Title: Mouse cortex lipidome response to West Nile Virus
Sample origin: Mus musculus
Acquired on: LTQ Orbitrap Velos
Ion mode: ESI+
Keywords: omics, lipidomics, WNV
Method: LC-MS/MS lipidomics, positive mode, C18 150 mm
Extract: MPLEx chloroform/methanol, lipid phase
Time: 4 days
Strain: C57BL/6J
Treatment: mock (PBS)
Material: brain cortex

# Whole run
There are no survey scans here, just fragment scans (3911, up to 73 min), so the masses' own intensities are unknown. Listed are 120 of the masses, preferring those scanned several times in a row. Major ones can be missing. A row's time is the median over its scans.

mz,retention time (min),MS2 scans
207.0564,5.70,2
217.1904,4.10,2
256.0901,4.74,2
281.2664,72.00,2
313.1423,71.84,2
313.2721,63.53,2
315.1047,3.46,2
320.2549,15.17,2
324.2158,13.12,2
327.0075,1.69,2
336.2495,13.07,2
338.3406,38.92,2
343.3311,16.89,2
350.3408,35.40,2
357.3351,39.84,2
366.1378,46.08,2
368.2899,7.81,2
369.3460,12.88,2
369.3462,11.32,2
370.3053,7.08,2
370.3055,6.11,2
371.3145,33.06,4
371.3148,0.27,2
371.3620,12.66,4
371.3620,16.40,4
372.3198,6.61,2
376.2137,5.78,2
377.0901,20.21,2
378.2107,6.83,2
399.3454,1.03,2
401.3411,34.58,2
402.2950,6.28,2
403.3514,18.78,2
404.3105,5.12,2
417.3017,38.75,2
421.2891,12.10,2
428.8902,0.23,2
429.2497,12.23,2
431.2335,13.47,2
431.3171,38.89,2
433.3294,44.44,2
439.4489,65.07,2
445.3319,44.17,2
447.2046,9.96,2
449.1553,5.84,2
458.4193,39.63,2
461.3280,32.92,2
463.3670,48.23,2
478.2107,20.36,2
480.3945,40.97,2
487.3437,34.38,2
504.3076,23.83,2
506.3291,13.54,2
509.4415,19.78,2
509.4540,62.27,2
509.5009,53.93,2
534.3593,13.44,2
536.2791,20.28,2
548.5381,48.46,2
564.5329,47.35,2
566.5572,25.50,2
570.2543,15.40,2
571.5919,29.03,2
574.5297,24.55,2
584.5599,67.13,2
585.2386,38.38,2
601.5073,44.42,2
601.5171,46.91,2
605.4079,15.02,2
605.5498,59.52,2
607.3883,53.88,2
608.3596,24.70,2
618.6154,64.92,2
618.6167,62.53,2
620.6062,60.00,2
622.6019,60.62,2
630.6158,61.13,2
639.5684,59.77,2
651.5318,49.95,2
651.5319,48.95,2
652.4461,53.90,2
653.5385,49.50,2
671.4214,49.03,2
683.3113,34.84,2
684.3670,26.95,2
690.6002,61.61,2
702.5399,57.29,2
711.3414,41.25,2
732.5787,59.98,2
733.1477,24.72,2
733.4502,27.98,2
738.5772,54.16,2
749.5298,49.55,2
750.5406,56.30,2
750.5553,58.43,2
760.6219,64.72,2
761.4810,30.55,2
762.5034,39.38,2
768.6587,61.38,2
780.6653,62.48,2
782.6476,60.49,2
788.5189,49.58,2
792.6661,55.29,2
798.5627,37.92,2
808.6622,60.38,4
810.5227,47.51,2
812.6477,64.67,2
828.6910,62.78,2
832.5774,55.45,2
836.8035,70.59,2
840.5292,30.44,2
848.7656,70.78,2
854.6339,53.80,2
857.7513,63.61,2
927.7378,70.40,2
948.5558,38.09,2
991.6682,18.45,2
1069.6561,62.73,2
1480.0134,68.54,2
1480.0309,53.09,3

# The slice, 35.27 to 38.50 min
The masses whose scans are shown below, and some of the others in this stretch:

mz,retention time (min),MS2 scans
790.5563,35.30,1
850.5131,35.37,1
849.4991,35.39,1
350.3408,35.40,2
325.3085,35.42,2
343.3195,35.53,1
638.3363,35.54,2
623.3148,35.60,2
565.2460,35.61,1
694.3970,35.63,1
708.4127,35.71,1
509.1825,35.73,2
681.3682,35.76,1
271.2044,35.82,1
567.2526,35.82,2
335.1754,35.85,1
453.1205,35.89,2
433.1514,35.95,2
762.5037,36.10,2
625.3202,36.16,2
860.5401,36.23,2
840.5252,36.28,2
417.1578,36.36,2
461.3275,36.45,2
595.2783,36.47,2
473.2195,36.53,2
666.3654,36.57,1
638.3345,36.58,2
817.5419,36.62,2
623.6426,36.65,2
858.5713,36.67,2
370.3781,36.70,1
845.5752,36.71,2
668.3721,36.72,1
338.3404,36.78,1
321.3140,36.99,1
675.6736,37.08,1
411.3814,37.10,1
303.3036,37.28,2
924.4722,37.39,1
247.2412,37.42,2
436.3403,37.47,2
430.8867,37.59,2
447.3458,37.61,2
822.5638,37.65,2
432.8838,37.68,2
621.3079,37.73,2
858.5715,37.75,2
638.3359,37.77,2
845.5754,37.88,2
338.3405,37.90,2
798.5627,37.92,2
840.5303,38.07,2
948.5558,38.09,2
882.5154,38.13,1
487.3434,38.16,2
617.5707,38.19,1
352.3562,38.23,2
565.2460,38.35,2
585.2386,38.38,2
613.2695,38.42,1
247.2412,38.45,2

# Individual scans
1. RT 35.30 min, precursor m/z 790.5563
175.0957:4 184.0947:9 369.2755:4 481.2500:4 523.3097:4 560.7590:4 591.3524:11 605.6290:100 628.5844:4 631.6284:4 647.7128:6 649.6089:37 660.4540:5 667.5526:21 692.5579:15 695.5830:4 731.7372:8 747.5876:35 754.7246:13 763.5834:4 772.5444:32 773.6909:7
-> Best ion formula, uncertain: C42H81NO10P+.

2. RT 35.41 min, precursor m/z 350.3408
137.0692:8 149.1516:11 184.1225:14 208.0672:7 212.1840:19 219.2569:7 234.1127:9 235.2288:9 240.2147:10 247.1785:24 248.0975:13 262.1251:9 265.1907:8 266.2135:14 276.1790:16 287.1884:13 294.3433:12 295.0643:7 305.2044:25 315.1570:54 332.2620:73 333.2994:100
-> Ion formula C23H44NO+; adduct and structure open. This scan alone may not settle the call.

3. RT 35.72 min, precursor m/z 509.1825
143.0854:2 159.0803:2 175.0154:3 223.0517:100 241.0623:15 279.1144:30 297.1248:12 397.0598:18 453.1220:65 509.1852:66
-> Likely metal adduct ion.

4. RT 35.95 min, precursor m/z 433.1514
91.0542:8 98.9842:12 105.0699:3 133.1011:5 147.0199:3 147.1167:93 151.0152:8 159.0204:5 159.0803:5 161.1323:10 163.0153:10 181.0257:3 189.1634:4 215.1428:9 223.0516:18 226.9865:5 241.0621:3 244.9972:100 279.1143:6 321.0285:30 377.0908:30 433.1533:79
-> Mass differences fit C4H8 to 377.0908. Low-mass fragments fit 161.1323 C12H17+, 147.1167 C11H15+, 91.0542 C7H7+. Formula candidates: C19H31O7P2+, score 0.12. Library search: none.

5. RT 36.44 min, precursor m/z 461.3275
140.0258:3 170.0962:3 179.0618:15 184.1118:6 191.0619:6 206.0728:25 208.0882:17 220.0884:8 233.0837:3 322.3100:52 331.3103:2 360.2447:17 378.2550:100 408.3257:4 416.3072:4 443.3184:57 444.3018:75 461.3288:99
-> Mass differences fit NH3 to 444.3018, H2O to 443.3184. Formula candidates: C28H46ClN2O+, score 0.48. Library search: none.

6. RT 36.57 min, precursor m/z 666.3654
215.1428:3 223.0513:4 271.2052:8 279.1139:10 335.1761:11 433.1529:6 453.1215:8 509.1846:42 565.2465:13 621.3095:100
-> Mass differences fit C2H7N to 621.3095. Formula candidates: C29H57NNaO14+, score 0.13. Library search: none.

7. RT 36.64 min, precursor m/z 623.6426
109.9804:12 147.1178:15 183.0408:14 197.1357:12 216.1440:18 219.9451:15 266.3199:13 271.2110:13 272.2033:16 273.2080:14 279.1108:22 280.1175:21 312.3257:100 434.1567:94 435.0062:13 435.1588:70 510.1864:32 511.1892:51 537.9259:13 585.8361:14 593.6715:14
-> Best ion formula, uncertain: C40H83N2O2+.

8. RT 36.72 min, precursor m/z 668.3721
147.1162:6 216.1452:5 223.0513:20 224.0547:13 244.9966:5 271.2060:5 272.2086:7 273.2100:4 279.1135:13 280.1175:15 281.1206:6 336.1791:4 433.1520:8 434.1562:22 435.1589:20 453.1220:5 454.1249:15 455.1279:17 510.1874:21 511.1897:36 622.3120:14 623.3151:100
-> Mass differences fit C2H7N to 623.3151. Low-mass fragments fit 147.1162 C11H15+. No formula scored well. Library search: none.

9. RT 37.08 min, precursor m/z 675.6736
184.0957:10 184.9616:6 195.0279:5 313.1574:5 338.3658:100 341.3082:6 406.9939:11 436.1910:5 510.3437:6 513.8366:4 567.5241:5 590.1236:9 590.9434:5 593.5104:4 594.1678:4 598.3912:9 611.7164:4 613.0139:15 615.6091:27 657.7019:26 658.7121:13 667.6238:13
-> Formula candidates: C44H87N2O2+, score 0.12. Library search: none.

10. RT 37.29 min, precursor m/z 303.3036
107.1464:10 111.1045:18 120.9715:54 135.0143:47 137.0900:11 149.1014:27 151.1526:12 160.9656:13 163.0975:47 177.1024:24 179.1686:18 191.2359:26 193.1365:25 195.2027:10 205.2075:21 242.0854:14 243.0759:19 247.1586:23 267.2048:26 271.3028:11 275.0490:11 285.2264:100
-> Ion formula C22H39+; adduct and structure open. This scan alone may not settle the call. Much of the strong signal is not assigned to this ion.

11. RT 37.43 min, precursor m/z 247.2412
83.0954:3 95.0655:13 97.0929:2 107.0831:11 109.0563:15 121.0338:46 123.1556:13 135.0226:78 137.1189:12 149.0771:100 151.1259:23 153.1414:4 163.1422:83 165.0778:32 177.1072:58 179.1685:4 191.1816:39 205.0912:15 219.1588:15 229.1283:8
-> Ion formula C18H31+; adduct and structure open. This scan alone may not settle the call. Much of the strong signal is not assigned to this ion.

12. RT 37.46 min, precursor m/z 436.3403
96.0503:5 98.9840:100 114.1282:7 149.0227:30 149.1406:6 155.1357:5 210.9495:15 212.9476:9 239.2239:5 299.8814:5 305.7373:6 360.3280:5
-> Best ion formula, uncertain: C26H46NO4+. Much of the strong signal is not assigned to this ion.

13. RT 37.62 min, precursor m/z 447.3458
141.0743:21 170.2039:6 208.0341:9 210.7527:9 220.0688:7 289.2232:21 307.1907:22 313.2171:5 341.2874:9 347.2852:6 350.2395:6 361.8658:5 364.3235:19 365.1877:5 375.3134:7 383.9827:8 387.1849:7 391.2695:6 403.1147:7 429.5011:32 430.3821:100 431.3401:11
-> Best ion formula, uncertain: C28H47O4+.

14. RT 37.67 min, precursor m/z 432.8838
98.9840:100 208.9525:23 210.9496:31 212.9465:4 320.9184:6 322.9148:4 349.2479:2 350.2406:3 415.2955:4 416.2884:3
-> Likely inorganic or metal-containing ion.

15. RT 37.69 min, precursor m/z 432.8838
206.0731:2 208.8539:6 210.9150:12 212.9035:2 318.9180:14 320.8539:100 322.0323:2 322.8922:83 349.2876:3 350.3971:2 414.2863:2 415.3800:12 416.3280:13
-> Likely inorganic or metal-containing ion. This scan alone may not settle the call.

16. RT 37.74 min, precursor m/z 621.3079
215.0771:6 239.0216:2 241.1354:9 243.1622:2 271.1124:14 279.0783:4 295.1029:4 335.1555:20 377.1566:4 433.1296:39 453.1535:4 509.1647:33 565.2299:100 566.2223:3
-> Ion formula C33H51O7P2+; adduct and structure open. This scan alone may not settle the call.

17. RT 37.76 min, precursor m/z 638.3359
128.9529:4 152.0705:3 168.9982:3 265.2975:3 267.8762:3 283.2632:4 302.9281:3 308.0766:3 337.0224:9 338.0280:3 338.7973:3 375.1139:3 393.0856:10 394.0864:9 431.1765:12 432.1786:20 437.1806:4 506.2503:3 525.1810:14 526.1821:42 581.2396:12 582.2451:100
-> Best ion formula, uncertain: C33H54NO7P2+. This ion alone may not settle the call. Much of the strong signal is not assigned to this ion.

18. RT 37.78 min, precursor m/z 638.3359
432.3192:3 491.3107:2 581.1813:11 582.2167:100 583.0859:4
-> Best ion formula, uncertain: C33H54NO7P2+. This ion alone may not settle the call. Much of the strong signal is not assigned to this ion.

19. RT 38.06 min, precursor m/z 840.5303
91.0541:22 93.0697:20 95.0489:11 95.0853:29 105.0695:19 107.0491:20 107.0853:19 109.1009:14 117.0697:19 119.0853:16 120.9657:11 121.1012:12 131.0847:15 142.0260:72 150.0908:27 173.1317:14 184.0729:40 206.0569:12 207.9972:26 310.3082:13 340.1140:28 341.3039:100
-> Low-mass fragments fit 173.1317 C13H17+, 131.0847 C10H11+, 121.1012 C9H13+, 119.0853 C9H11+, 117.0697 C9H9+, 109.1009 C8H13+, 107.0853 C8H11+, 107.0491 C7H7O+, 105.0695 C8H9+, 95.0853 C7H11+, 93.0697 C7H9+, 91.0541 C7H7+. No formula scored well. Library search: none.

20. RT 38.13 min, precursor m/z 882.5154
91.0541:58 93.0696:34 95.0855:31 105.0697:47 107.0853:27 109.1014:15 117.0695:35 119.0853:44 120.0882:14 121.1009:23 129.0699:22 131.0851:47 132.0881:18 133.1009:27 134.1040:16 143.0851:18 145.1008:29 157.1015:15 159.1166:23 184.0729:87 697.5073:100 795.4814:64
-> Low-mass fragments fit 159.1166 C12H15+, 157.1015 C12H13+, 145.1008 C11H13+, 143.0851 C11H11+, 133.1009 C10H13+, 131.0851 C10H11+, 129.0699 C10H9+, 121.1009 C9H13+, 119.0853 C9H11+, 117.0695 C9H9+, 109.1014 C8H13+, 107.0853 C8H11+, 105.0697 C8H9+, 95.0855 C7H11+, 93.0696 C7H9+, 91.0541 C7H7+. No formula scored well. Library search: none.

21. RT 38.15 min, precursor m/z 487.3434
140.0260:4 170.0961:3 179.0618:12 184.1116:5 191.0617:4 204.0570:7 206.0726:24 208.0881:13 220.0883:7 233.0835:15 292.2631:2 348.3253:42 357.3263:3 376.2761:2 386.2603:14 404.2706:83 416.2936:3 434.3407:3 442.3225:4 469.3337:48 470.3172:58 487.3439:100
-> Mass differences fit NH3 to 470.3172, H2O to 469.3337. Formula candidates: C30H48ClN2O+, score 0.30. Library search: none.

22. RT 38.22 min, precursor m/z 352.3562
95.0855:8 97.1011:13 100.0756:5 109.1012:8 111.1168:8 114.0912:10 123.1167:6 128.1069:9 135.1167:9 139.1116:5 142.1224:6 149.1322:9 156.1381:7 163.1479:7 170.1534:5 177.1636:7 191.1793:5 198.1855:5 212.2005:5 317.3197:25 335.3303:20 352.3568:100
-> A weak lead: FA 23:1 amide, C23H45NO, [M+H]+.
Peak formulas, by exact mass:
- 95.0855 C7H11+
- 97.1011 C7H13+
- 100.0756 C5H10NO+
- 109.1012 C8H13+
- 111.1168 C8H15+
- 114.0912 C6H12NO+
- 123.1167 C9H15+
- 128.1069 C7H14NO+
- 135.1167 C10H15+
- 139.1116 C9H15O+
- 142.1224 C8H16NO+
- 149.1322 C11H17+
- 156.1381 C9H18NO+
- 163.1479 C12H19+
- 170.1534 C10H20NO+
- 177.1636 C13H21+
- 191.1793 C14H23+
- 198.1855 C12H24NO+
- 212.2005 C13H26NO+
- 317.3197 C23H41+
- 335.3303 C23H43O+
- 352.3568 C23H46NO+ (precursor)

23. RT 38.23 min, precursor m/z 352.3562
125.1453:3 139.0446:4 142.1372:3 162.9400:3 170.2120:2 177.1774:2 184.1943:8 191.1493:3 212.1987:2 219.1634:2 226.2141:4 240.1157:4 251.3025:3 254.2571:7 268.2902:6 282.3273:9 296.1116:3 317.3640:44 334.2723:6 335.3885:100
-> Ion formula C23H46NO+; adduct and structure open. This scan alone may not settle the call. Much of the strong signal is not assigned to this ion.

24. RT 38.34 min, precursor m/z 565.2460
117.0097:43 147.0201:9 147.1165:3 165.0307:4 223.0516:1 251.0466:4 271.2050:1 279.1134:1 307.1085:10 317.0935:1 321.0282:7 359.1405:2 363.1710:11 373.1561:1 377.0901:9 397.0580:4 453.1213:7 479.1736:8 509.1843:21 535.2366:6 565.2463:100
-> Mass differences fit CH2O to 535.2366, C4H8 to 509.1843. Low-mass fragments fit 147.1165 C11H15+. No formula scored well. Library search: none.

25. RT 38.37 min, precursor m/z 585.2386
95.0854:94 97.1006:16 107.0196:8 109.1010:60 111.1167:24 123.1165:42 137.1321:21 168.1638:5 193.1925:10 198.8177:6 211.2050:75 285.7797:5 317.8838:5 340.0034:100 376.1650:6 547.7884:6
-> Low-mass fragments fit 137.1321 C10H17+, 123.1165 C9H15+, 111.1167 C8H15+, 109.1010 C8H13+, 97.1006 C7H13+, 95.0854 C7H11+. No formula scored well. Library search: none.

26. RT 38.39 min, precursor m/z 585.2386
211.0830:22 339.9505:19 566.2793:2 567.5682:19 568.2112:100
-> Formula candidates: C25H37N4O12+, score 0.15. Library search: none.

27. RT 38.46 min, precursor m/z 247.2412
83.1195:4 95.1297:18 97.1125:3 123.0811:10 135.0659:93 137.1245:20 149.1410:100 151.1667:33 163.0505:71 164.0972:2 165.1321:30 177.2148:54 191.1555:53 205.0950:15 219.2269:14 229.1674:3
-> Ion formula C18H31+; adduct and structure open. This scan alone may not settle the call. Much of the strong signal is not assigned to this ion.

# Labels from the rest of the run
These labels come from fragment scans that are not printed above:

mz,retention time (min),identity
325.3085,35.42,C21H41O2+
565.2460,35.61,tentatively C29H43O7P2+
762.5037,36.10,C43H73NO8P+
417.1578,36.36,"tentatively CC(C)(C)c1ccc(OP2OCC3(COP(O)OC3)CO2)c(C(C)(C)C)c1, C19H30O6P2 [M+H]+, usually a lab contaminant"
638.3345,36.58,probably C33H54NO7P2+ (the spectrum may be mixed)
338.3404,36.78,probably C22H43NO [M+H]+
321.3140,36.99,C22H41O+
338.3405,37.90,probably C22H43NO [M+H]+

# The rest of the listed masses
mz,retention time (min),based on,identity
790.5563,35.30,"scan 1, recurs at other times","tentatively C42H81NO10P+ (perhaps background, or a peak's tail)"
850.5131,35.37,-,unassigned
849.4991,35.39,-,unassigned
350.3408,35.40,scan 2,probably C23H44NO+
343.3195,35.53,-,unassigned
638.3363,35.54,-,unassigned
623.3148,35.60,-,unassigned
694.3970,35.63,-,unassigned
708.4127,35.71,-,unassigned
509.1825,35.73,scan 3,probably a metal adduct ion
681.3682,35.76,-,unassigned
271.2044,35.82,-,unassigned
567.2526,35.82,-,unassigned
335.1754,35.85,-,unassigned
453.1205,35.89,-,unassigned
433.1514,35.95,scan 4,unassigned
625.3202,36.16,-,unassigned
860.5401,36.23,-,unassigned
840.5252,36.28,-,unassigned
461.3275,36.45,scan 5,unassigned
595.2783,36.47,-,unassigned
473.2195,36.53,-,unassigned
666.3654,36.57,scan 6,unassigned
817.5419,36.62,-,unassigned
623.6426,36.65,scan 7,tentatively C40H83N2O2+
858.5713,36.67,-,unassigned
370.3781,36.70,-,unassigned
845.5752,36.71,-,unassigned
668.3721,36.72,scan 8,unassigned
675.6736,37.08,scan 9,unassigned
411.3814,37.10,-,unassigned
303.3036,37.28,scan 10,probably C22H39+ (the spectrum may be mixed)
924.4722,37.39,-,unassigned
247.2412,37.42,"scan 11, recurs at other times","probably C18H31+ (the spectrum may be mixed) (perhaps background, or a peak's tail)"
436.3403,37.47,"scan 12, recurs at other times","tentatively C26H46NO4+ (the spectrum may be mixed) (perhaps background, or a peak's tail)"
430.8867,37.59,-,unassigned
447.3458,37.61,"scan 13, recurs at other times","tentatively C28H47O4+ (perhaps background, or a peak's tail)"
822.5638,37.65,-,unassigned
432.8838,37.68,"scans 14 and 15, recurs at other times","probably an inorganic or metal-containing ion (perhaps background, or a peak's tail)"
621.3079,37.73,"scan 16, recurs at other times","probably C33H51O7P2+ (perhaps background, or a peak's tail)"
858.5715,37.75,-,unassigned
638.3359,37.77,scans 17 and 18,tentatively C33H54NO7P2+ (the spectrum may be mixed)
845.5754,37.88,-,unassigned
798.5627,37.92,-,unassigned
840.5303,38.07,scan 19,unassigned
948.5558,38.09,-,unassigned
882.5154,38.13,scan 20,unassigned
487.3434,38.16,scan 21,unassigned
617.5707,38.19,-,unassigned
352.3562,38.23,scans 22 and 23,"tentatively FA 23:1 amide, C23H45NO [M+H]+, usually a lab contaminant"
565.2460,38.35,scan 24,unassigned
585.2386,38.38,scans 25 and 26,unassigned
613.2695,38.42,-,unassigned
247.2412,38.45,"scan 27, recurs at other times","probably C18H31+ (the spectrum may be mixed) (perhaps background, or a peak's tail)"